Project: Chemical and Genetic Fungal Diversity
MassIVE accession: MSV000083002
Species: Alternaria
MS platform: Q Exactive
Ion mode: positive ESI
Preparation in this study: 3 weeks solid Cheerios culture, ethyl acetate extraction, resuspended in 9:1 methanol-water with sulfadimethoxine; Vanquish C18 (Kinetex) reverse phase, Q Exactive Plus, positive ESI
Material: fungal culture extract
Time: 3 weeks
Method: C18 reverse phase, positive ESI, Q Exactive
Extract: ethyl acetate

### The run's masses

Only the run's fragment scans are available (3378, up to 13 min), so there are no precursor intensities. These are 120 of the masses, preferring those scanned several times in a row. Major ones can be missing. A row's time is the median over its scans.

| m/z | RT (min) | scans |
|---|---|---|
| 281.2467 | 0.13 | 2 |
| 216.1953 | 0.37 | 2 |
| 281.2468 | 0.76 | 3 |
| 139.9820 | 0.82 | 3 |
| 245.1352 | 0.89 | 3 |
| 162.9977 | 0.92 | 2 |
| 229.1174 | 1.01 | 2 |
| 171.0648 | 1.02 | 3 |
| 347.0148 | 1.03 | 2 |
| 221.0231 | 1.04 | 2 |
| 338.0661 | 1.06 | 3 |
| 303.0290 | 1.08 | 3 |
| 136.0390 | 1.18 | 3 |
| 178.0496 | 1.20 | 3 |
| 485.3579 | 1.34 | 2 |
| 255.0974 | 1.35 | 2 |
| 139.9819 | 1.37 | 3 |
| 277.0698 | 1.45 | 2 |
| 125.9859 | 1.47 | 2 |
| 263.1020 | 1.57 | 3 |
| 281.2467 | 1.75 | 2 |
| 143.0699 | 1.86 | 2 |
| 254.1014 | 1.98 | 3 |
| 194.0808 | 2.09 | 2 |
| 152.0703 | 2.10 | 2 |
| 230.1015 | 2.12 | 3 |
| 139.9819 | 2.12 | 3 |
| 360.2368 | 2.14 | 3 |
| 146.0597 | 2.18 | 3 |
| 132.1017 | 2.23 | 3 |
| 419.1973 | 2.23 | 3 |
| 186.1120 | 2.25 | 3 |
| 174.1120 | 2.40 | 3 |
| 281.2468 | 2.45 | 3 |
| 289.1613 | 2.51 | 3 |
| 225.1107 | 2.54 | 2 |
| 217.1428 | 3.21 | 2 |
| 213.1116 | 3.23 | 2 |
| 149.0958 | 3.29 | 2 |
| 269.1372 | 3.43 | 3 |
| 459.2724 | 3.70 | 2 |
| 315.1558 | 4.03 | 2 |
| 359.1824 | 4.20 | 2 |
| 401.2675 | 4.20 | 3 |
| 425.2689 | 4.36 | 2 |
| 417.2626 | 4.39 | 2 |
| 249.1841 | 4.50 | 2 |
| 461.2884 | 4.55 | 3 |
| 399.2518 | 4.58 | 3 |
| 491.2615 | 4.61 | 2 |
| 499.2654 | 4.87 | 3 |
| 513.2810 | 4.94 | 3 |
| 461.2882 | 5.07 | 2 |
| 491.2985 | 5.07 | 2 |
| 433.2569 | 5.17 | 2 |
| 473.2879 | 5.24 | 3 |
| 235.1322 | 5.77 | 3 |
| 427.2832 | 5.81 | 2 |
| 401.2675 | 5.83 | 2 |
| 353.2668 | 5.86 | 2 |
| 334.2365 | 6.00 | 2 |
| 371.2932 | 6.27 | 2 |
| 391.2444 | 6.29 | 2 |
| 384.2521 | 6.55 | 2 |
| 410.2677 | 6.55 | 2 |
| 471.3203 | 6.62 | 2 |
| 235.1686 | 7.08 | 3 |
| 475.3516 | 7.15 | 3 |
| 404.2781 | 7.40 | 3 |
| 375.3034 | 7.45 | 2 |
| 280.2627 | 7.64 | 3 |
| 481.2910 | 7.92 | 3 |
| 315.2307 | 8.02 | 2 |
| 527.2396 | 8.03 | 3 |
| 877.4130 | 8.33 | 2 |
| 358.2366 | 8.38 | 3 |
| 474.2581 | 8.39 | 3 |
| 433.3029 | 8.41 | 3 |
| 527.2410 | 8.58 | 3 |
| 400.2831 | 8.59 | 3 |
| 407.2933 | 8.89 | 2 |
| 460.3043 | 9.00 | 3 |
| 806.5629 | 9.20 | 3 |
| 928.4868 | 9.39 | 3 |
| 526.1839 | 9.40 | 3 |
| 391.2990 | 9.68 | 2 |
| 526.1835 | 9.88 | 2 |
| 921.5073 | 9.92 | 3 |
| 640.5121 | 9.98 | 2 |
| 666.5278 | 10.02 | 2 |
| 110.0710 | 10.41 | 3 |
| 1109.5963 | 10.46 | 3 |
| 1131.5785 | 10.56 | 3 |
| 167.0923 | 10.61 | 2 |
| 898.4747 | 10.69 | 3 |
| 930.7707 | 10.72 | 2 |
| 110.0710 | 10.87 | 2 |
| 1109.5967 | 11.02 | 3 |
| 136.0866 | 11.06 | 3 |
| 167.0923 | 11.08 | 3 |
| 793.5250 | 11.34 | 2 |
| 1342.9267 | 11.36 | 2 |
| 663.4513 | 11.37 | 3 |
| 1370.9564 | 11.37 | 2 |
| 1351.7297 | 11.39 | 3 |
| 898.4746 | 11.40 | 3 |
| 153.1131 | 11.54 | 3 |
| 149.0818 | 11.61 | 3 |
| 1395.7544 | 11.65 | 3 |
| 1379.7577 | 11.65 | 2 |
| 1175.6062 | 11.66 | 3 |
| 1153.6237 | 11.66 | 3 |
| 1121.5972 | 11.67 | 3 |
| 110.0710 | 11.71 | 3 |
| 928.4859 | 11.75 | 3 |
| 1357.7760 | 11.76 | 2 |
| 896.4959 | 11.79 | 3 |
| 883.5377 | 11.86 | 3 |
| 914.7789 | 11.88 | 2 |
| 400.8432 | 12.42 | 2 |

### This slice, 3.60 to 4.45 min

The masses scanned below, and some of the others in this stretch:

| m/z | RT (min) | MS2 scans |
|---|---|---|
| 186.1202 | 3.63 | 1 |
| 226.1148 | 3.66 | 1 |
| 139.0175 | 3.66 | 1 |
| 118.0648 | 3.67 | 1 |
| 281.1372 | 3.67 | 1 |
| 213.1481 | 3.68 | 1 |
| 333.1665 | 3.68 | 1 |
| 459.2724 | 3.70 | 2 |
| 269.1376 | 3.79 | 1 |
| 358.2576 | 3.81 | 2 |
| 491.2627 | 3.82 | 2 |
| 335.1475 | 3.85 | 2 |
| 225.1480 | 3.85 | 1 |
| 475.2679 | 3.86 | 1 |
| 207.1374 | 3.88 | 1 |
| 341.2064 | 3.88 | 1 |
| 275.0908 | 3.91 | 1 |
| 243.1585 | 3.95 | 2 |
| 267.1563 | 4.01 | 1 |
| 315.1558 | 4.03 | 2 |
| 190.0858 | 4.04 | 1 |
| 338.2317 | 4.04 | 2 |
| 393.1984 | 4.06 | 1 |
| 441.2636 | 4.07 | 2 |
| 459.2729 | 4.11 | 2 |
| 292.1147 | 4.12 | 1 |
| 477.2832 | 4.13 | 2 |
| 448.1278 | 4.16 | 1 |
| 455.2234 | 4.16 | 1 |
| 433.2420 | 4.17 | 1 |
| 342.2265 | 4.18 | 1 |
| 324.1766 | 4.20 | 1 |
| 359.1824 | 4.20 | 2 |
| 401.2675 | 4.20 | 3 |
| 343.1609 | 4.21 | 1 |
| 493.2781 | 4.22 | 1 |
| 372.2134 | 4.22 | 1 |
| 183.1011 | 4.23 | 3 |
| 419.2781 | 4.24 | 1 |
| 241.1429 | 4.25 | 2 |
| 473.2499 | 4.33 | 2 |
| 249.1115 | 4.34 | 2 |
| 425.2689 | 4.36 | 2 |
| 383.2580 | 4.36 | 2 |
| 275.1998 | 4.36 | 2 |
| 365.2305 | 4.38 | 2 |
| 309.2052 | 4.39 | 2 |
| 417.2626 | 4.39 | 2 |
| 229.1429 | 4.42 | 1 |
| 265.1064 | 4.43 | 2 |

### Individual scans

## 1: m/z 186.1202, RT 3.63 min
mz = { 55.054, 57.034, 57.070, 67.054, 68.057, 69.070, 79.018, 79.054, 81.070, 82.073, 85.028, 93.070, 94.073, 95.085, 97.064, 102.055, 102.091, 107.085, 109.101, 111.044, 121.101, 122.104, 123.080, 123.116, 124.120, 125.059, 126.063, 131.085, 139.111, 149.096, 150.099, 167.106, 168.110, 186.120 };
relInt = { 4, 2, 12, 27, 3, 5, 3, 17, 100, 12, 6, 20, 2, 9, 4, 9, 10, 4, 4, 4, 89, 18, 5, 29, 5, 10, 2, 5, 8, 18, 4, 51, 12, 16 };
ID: Likely formula C10H16O3 ([M+H]+, ion C10H17O3+). The selected precursor is its M+1 isotope peak.

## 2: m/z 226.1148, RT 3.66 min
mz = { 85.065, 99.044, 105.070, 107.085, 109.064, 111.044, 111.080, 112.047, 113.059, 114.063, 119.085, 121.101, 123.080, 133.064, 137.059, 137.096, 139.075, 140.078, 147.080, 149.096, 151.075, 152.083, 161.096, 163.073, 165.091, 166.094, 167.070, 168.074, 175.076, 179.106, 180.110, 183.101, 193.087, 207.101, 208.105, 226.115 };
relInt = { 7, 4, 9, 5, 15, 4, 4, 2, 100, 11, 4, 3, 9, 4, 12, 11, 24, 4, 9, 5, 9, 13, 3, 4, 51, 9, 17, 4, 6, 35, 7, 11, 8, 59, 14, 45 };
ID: Likely formula C12H16O4 ([M+H]+, ion C12H17O4+). The selected precursor is its M+1 isotope peak.

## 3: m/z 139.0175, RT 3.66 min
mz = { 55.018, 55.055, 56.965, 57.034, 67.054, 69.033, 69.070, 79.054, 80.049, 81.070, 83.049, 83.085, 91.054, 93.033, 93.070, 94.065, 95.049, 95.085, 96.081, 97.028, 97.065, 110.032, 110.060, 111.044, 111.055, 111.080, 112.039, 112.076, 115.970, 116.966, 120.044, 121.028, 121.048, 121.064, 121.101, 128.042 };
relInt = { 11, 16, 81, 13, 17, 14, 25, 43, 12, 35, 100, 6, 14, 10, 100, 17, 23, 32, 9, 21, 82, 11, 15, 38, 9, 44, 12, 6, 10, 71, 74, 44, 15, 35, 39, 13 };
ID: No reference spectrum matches. No formula scored well. Small ions: 57.034 C3H5O+, 55.055 C4H7+.

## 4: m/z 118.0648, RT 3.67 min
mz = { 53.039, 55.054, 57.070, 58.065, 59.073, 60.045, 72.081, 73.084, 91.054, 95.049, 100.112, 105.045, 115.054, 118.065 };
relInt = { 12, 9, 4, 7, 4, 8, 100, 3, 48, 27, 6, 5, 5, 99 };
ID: Best ion formula, uncertain: C8H8N+.

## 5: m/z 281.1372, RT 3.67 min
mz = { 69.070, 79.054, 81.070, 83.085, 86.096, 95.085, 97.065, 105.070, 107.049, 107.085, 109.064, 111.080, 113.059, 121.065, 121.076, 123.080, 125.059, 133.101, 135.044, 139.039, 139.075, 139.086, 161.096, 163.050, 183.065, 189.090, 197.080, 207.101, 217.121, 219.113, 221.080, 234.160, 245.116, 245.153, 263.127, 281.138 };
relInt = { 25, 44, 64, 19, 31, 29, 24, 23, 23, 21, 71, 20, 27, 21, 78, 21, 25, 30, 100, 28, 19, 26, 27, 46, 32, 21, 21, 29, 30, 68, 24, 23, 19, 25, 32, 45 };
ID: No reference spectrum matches. No formula scored well. Precursor loses H2O to 263.127, 2 H2O to 245.116, CH2O2 + H2O to 217.121. Small ions: 139.086 C7H11N2O+, 139.039 C7H7O3+, 133.101 C10H13+, 125.059 C7H9O2+, 123.080 C8H11O+, 121.076 C7H9N2+, 121.065 C8H9O+, 113.059 C6H9O2+, 111.080 C7H11O+, 109.064 C7H9O+, 107.085 C8H11+, 107.049 C7H7O+, 105.070 C8H9+, 97.065 C6H9O+, 95.085 C7H11+, 86.096 C5H12N+, 83.085 C6H11+, 81.070 C6H9+, 79.054 C6H7+, 69.070 C5H9+. Commonly read as 86.096 (leucine or isoleucine immonium), though other structures fit.

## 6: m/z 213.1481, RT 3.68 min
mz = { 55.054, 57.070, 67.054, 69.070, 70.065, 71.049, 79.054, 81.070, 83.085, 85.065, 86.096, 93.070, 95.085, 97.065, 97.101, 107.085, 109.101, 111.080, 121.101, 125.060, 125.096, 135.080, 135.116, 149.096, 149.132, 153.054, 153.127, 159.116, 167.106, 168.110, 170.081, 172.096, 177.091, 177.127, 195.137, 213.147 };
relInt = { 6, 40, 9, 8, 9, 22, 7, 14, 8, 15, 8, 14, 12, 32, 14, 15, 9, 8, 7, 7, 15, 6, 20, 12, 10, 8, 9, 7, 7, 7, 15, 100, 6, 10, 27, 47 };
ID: Ion formula C12H21O3+; adduct and structure open.
Assigned peaks: 213.147 = precursor; 195.137 = C12H19O2+ loss of H2O; 177.127 = C12H17O+ loss of 2 H2O; 167.106 = C10H15O2+ loss of C2H6O; 159.116 = C12H15+ loss of 3 H2O; 153.127 = C10H17O+ loss of C2H4O2; 149.132 = C11H17+ loss of CH2O2 + H2O; 149.096 = C10H13O+; 135.116 = C10H15+ loss of C2H6O3; 135.080 = C9H11O+; 125.096 = C8H13O+ loss of C4H8O2; 125.060 = C7H9O2+ loss of C5H12O; 111.080 = C7H11O+ loss of C5H10O2; 109.101 = C8H13+ loss of C4H8O3; 107.085 = C8H11+ loss of C4H10O3; 97.101 = C7H13+ loss of C5H8O3; 97.065 = C6H9O+ loss of C6H12O2; 95.085 = C7H11+ loss of C5H10O3; 93.070 = C7H9+ loss of C5H12O3; 85.065 = C5H9O+ loss of C7H12O2; 83.085 = C6H11+ loss of C6H10O3; 81.070 = C6H9+ loss of C6H12O3; 79.054 = C6H7+ loss of C6H14O3; 71.049 = C4H7O+ loss of C8H14O2; 69.070 = C5H9+ loss of C7H12O3; 67.054 = C5H7+ loss of C7H14O3; 57.070 = C4H9+ loss of C8H12O3; 55.054 = C4H7+ loss of C8H14O3

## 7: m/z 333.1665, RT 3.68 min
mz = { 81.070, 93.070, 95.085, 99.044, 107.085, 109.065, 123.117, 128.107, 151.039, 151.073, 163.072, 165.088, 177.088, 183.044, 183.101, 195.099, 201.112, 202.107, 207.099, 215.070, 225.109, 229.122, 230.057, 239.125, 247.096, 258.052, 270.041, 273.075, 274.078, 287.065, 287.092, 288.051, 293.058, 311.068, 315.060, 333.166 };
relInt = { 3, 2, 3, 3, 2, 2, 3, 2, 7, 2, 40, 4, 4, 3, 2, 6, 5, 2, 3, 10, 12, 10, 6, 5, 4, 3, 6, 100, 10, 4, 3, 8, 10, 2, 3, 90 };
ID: Best ion formula, uncertain: C17H26NaO5+. This ion alone may not settle the call.

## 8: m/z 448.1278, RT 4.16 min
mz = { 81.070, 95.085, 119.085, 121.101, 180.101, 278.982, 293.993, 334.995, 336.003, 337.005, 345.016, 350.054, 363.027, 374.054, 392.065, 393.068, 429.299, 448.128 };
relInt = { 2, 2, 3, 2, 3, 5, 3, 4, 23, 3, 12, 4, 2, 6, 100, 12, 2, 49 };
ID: Likely metal adduct ion.

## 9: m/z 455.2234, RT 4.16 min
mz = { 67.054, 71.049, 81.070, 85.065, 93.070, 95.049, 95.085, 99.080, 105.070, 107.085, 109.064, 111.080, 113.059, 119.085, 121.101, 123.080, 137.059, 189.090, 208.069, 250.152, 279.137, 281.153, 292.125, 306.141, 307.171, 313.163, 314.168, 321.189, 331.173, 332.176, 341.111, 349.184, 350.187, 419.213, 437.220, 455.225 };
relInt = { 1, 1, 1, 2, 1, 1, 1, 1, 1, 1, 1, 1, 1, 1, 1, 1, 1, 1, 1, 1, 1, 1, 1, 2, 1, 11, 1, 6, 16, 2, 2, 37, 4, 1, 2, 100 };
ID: Likely formula C22H32N4O5 ([M+Na]+, ion C22H32N4NaO5+).
Chance of each structure for C22H32N4O5 [M+Na]+: CC(C)CC1NC(=O)C(C)N(C)C(=O)CNC(=O)C(C(O)c2ccccc2)N(C)C1=O: 0.51; not listed: 0.49
Assigned peaks: 455.225 = precursor; 349.184 = C15H26N4NaO4+ loss of C7H6O; 341.111 = C16H18N2NaO5+ loss of C6H14N2; 331.173 = C15H24N4NaO3+ loss of C7H8O2; 321.189 = C14H26N4NaO3+ loss of C8H6O2; 313.163 = C15H22N4NaO2+ loss of C7H10O3; 306.141 = C13H21N3NaO4+ loss of C9H11NO; 85.065 = C5H9O+

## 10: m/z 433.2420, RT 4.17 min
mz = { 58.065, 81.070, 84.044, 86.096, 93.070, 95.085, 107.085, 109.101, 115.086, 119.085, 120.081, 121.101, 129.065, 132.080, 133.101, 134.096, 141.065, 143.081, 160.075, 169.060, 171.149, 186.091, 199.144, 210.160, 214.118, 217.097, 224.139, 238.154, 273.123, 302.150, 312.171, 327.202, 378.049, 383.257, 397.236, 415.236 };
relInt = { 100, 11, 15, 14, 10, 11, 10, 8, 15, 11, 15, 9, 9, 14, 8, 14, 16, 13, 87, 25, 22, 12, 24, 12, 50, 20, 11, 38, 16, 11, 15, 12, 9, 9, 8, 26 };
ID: Appears at about the same time as scan 9, and together they fit one molecule, C22H32N4O5, as [M+Na]+ there and [M+H]+ here. That would make the ion C22H33N4O5+.
Chance of each structure for C22H32N4O5 [M+H]+: CC(C)CC1NC(=O)C(C)N(C)C(=O)CNC(=O)C(C(O)c2ccccc2)N(C)C1=O: 0.26; CC(C)CC1NC(=O)CNC(=O)C(C)N(C)C(=O)C(C(O)c2ccccc2)N(C)C1=O: 0.03; not listed: 0.71
Assigned peaks: 327.202 = C15H27N4O4+ loss of C7H6O; 312.171 = C18H22N3O2+ loss of C4H11NO3; 302.150 = C16H20N3O3+ loss of C6H13NO2; 273.123 = C15H17N2O3+ loss of C7H16N2O2; 238.154 = C12H20N3O2+ loss of C10H13NO3; 224.139 = C11H18N3O2+; 217.097 = C12H13N2O2+; 214.118 = C9H16N3O3+; 210.160 = C11H20N3O+; 199.144 = C10H19N2O2+; 186.091 = C12H12NO+; 171.149 = C9H19N2O+; 169.060 = C7H9N2O3+; 160.075 = C10H10NO+; 143.081 = C6H11N2O2+; 141.065 = C6H9N2O2+; 134.096 = C9H12N+; 133.101 = C10H13+; 132.080 = C9H10N+; 129.065 = C5H9N2O2+; 120.081 = C8H10N+; 119.085 = C9H11+; 115.086 = C5H11N2O+; 109.101 = C8H13+; 107.085 = C8H11+; 95.085 = C7H11+; 93.070 = C7H9+; 86.096 = C5H12N+; 84.044 = C4H6NO+; 81.070 = C6H9+; 58.065 = C3H8N+

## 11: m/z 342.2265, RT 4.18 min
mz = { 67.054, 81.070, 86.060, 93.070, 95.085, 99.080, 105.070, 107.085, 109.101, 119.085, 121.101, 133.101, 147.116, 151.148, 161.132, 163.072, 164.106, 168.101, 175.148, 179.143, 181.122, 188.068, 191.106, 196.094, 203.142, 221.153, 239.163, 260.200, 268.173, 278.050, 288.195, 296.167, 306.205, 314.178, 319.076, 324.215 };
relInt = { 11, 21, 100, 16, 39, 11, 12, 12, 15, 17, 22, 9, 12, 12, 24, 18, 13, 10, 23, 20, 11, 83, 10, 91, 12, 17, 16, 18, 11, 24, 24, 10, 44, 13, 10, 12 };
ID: Likely formula C18H31NO5 ([M+H]+, ion C18H32NO5+).
Assigned peaks: 324.215 = C18H30NO4+ loss of H2O; 306.205 = C18H28NO3+ loss of 2 H2O; 288.195 = C18H26NO2+ loss of 3 H2O; 260.200 = C17H26NO+; 239.163 = C14H23O3+ loss of C4H9NO2; 221.153 = C14H21O2+ loss of C4H11NO3; 181.122 = C11H17O2+ loss of C7H15NO3; 179.143 = C12H19O+ loss of C6H13NO4; 175.148 = C13H19+ loss of C5H13NO5; 168.101 = C9H14NO2+ loss of C9H18O3; 164.106 = C10H14NO+ loss of C8H18O4; 161.132 = C12H17+ loss of C6H15NO5; 151.148 = C11H19+ loss of C7H13NO5; 147.116 = C11H15+ loss of C7H17NO5; 133.101 = C10H13+; 119.085 = C9H11+; 109.101 = C8H13+; 107.085 = C8H11+; 105.070 = C8H9+; 99.080 = C6H11O+; 95.085 = C7H11+; 93.070 = C7H9+; 86.060 = C4H8NO+; 81.070 = C6H9+; 67.054 = C5H7+

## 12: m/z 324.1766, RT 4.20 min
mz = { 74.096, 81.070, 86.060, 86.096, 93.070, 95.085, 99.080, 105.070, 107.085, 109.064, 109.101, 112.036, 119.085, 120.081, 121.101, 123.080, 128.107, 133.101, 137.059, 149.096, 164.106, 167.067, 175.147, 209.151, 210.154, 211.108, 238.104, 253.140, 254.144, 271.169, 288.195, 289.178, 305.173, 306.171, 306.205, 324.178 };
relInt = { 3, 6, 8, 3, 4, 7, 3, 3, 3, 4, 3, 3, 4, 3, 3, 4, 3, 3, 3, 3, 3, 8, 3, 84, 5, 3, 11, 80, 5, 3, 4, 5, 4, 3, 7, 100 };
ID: Likely formula C15H27NO5 ([M+Na]+, ion C15H27NNaO5+).
Chance of each structure for C15H27NO5 [M+Na]+: CC(NC(=O)C(C)C1CCC(CC(O)C(C)C)O1)C(=O)O (in silico): 0.06; CCC(O)C(C)C1CCC(C(C)C(=O)NC(C)C(=O)O)O1 (in silico): 0.05; not listed: 0.89
Assigned peaks: 324.178 = precursor; 253.140 = C12H22NaO4+ loss of C3H5NO; 238.104 = C10H17NNaO4+ loss of C5H10O; 209.151 = C11H22NaO2+ loss of C4H5NO3; 167.067 = C7H12NaO3+ loss of C8H15NO2; 149.096 = C10H13O+; 123.080 = C8H11O+; 119.085 = C9H11+; 109.064 = C7H9O+; 95.085 = C7H11+; 93.070 = C7H9+; 86.060 = C4H8NO+; 81.070 = C6H9+

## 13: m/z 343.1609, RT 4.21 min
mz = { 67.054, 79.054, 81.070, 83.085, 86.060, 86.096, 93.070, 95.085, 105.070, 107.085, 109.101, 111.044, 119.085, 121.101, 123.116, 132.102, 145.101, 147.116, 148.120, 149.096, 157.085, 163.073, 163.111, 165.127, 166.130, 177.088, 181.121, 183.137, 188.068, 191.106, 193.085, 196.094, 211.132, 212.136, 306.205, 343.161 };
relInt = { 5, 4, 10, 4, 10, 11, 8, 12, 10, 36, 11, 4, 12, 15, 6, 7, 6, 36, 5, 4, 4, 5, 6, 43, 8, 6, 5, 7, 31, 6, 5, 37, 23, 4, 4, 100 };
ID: Best ion formula, uncertain: C17H24N2NaO4+. This scan alone may not settle the call.
Assigned peaks: 343.161 = precursor; 211.132 = C12H19O3+ loss of C5H5N2NaO; 196.094 = C8H15NNaO3+ loss of C9H9NO; 193.085 = C11H13O3+ loss of C6H11N2NaO; 191.106 = C12H15O2+ loss of C5H9N2NaO2; 188.068 = C9H11NNaO2+ loss of C8H13NO2; 183.137 = C11H19O2+ loss of C6H5N2NaO2; 181.121 = C11H17O2+ loss of C6H7N2NaO2; 177.088 = C9H14NaO2+ loss of C8H10N2O2; 165.127 = C11H17O+ loss of C6H7N2NaO3; 163.111 = C11H15O+ loss of C6H9N2NaO3; 163.073 = C8H12NaO2+ loss of C9H12N2O2; 157.085 = C8H13O3+ loss of C9H11N2NaO; 149.096 = C10H13O+ loss of C7H11N2NaO3; 147.116 = C11H15+ loss of C6H9N2NaO4; 145.101 = C11H13+ loss of C6H11N2NaO4; 132.102 = C6H14NO2+; 123.116 = C9H15+; 119.085 = C9H11+; 111.044 = C6H7O2+; 109.101 = C8H13+; 107.085 = C8H11+; 105.070 = C8H9+; 95.085 = C7H11+; 93.070 = C7H9+; 86.096 = C5H12N+; 86.060 = C4H8NO+; 83.085 = C6H11+; 81.070 = C6H9+; 79.054 = C6H7+; 67.054 = C5H7+

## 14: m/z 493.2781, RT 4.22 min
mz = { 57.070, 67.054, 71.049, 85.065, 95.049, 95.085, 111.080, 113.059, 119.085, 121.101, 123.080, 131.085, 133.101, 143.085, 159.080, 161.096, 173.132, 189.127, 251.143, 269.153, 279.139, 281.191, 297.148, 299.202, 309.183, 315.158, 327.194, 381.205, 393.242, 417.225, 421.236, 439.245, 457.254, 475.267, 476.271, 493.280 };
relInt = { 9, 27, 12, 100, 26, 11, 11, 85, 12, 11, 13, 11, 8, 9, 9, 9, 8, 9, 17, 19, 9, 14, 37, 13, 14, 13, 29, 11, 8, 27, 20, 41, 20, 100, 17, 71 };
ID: Likely formula C27H40O8 ([M+H]+, ion C27H41O8+). Class: Steroids and steroid derivatives.
Assigned peaks: 493.280 = precursor; 475.267 = C27H39O7+ loss of H2O; 439.245 = C27H35O5+ loss of 3 H2O; 421.236 = C27H33O4+; 417.225 = C24H33O6+ loss of C3H8O2; 393.242 = C26H33O3+; 381.205 = C24H29O4+; 327.194 = C21H27O3+ loss of C6H14O5; 315.158 = C19H23O4+ loss of C8H18O4; 269.153 = C18H21O2+; 251.143 = C18H19O+; 189.127 = C13H17O+; 173.132 = C13H17+; 161.096 = C11H13O+; 159.080 = C11H11O+; 143.085 = C11H11+; 133.101 = C10H13+; 131.085 = C10H11+; 123.080 = C8H11O+; 119.085 = C9H11+; 113.059 = C6H9O2+; 111.080 = C7H11O+; 95.085 = C7H11+; 95.049 = C6H7O+; 85.065 = C5H9O+; 71.049 = C4H7O+; 67.054 = C5H7+; 57.070 = C4H9+

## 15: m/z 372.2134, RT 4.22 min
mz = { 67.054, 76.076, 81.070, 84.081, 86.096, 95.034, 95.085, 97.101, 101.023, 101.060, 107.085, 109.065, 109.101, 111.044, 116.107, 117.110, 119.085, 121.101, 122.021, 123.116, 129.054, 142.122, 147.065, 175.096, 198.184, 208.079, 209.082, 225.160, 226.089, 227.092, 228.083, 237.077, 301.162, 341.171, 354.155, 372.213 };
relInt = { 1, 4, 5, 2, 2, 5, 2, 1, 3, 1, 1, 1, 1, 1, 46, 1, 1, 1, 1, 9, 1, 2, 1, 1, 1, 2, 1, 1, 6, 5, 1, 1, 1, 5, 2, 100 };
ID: Likely formula C20H31NO4 ([M+Na]+, ion C20H31NNaO4+).
Assigned peaks: 372.213 = precursor; 341.171 = C19H26NaO4+ loss of CH5N; 227.092 = C12H14NNaO2+•; 142.122 = C8H16NO+; 123.116 = C9H15+; 116.107 = C6H14NO+; 101.023 = C4H5O3+; 95.085 = C7H11+; 95.034 = C2H7O4+; 84.081 = C5H10N+; 81.070 = C6H9+; 76.076 = C3H10NO+

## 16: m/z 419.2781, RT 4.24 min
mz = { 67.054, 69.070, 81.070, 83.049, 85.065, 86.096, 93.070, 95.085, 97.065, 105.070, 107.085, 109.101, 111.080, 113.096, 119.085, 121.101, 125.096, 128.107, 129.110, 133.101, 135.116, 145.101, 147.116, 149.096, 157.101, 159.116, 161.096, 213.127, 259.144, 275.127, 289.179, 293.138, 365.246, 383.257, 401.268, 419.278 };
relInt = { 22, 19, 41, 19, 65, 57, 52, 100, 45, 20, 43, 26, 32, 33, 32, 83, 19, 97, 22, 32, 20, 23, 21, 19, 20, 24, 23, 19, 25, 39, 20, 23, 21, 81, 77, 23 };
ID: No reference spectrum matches. No formula scored well. Precursor loses H2O to 401.268, 2 H2O to 383.257, 3 H2O to 365.246. Small ions: 159.116 C12H15+, 157.101 C12H13+, 149.096 C10H13O+, 147.116 C11H15+, 145.101 C11H13+, 135.116 C10H15+, 133.101 C10H13+, 128.107 C7H14NO+, 125.096 C8H13O+, 119.085 C9H11+, 113.096 C7H13O+, 111.080 C7H11O+, 109.101 C8H13+, 107.085 C8H11+, 105.070 C8H9+, 97.065 C6H9O+, 95.085 C7H11+, 93.070 C7H9+, 86.096 C5H12N+, 85.065 C5H9O+, 83.049 C5H7O+, 81.070 C6H9+, 69.070 C5H9+, 67.054 C5H7+. Commonly read as 86.096 (leucine or isoleucine immonium), though other structures fit.

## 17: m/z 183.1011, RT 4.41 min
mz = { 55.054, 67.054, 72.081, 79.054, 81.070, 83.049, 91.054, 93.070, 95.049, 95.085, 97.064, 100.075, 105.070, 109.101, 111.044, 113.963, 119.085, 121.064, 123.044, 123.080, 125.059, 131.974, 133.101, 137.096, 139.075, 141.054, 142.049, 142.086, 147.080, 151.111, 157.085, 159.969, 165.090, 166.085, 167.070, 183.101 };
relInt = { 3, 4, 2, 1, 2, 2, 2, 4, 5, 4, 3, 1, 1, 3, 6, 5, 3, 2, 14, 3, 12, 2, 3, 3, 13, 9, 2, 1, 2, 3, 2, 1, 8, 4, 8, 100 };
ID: Likely formula C10H14O3 ([M+H]+, ion C10H15O3+).
Assigned peaks: 183.101 = precursor; 167.070 = C9H11O3+ loss of CH4; 165.090 = C10H13O2+ loss of H2O; 157.085 = C8H13O3+ loss of C2H2; 147.080 = C10H11O+ loss of 2 H2O; 141.054 = C7H9O3+ loss of C3H6; 139.075 = C8H11O2+ loss of C2H4O; 137.096 = C9H13O+ loss of CH2O2; 125.059 = C7H9O2+ loss of C3H6O; 123.080 = C8H11O+ loss of C2H4O2; 123.044 = C7H7O2+ loss of C3H8O; 121.064 = C8H9O+ loss of C2H6O2; 119.085 = C9H11+ loss of CH2O2 + H2O; 111.044 = C6H7O2+ loss of C4H8O; 109.101 = C8H13+ loss of C2H2O3; 105.070 = C8H9+ loss of C2H6O3; 97.064 = C6H9O+ loss of C4H6O2; 95.085 = C7H11+ loss of C3H4O3; 95.049 = C6H7O+ loss of C4H8O2; 93.070 = C7H9+ loss of C3H6O3; 91.054 = C7H7+ loss of C3H8O3; 83.049 = C5H7O+ loss of C5H8O2; 81.070 = C6H9+ loss of C4H6O3; 79.054 = C6H7+ loss of C4H8O3; 67.054 = C5H7+ loss of C5H8O3; 55.054 = C4H7+ loss of C6H8O3

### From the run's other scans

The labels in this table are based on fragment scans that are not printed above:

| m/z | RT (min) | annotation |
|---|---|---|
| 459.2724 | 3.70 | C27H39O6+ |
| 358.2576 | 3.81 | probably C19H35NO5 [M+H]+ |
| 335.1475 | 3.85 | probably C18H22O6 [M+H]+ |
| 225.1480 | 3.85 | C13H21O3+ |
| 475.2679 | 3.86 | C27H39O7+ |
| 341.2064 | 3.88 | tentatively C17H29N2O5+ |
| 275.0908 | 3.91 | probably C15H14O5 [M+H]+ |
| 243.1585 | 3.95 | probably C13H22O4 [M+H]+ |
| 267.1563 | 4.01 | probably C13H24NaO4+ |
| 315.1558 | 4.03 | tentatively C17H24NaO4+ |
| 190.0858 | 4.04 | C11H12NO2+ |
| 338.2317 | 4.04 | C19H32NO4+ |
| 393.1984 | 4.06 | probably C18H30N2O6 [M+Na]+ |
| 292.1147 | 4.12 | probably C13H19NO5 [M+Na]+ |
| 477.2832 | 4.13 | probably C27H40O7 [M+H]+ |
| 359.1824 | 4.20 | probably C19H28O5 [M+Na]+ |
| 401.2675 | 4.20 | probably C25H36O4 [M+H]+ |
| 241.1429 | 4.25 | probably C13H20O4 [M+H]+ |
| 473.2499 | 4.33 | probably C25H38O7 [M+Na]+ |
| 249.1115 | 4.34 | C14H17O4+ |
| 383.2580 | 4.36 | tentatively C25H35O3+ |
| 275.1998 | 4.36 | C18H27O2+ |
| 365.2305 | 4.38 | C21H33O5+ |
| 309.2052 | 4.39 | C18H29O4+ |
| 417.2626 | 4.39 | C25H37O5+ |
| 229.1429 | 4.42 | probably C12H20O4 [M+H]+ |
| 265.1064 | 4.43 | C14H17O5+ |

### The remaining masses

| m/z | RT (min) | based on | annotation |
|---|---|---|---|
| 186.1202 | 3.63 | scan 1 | perhaps an isotope peak of C10H17O3+ |
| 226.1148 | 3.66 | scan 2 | perhaps an isotope peak of C12H17O4+ |
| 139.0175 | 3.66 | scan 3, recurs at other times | unlabelled (perhaps background, or a peak's tail) |
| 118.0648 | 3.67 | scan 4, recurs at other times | tentatively C8H8N+ (perhaps background, or a peak's tail) |
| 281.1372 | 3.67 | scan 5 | unlabelled |
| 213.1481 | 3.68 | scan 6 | C12H21O3+ |
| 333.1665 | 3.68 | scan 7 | tentatively C17H26NaO5+ |
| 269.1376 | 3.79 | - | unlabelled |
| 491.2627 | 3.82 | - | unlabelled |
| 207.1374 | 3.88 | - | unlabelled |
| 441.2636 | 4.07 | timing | probably [M+H-2H2O]+ of the molecule that gives 477.2832 (C27H40O7) |
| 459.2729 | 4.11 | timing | probably [M+H-H2O]+ of the molecule that gives 477.2832 (C27H40O7) |
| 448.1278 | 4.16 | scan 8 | probably a metal adduct ion |
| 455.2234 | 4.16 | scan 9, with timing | probably [M+Na]+ of the molecule that gives 433.2420 (C22H32N4O5) |
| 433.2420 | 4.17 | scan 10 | probably C22H32N4O5 [M+H]+ |
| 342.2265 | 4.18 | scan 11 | probably C18H31NO5 [M+H]+ |
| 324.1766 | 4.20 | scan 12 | probably C15H27NO5 [M+Na]+ |
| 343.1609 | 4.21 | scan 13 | tentatively C17H24N2NaO4+ |
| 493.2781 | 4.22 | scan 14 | probably C27H40O8 [M+H]+ |
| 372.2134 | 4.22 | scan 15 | probably C20H31NO4 [M+Na]+ |
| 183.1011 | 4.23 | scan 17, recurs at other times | probably C10H14O3 [M+H]+ (perhaps background, or a peak's tail) |
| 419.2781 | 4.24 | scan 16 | unlabelled |
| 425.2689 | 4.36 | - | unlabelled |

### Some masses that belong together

- At 4.13 min, 3 masses probably come from one molecule, C27H40O7: 477.2832 [M+H]+, 459.2729 [M+H-H2O]+ and 441.2636 [M+H-2H2O]+.
- At 4.17 min, 2 masses probably come from one molecule, C22H32N4O5: 433.2420 [M+H]+ and 455.2234 [M+Na]+.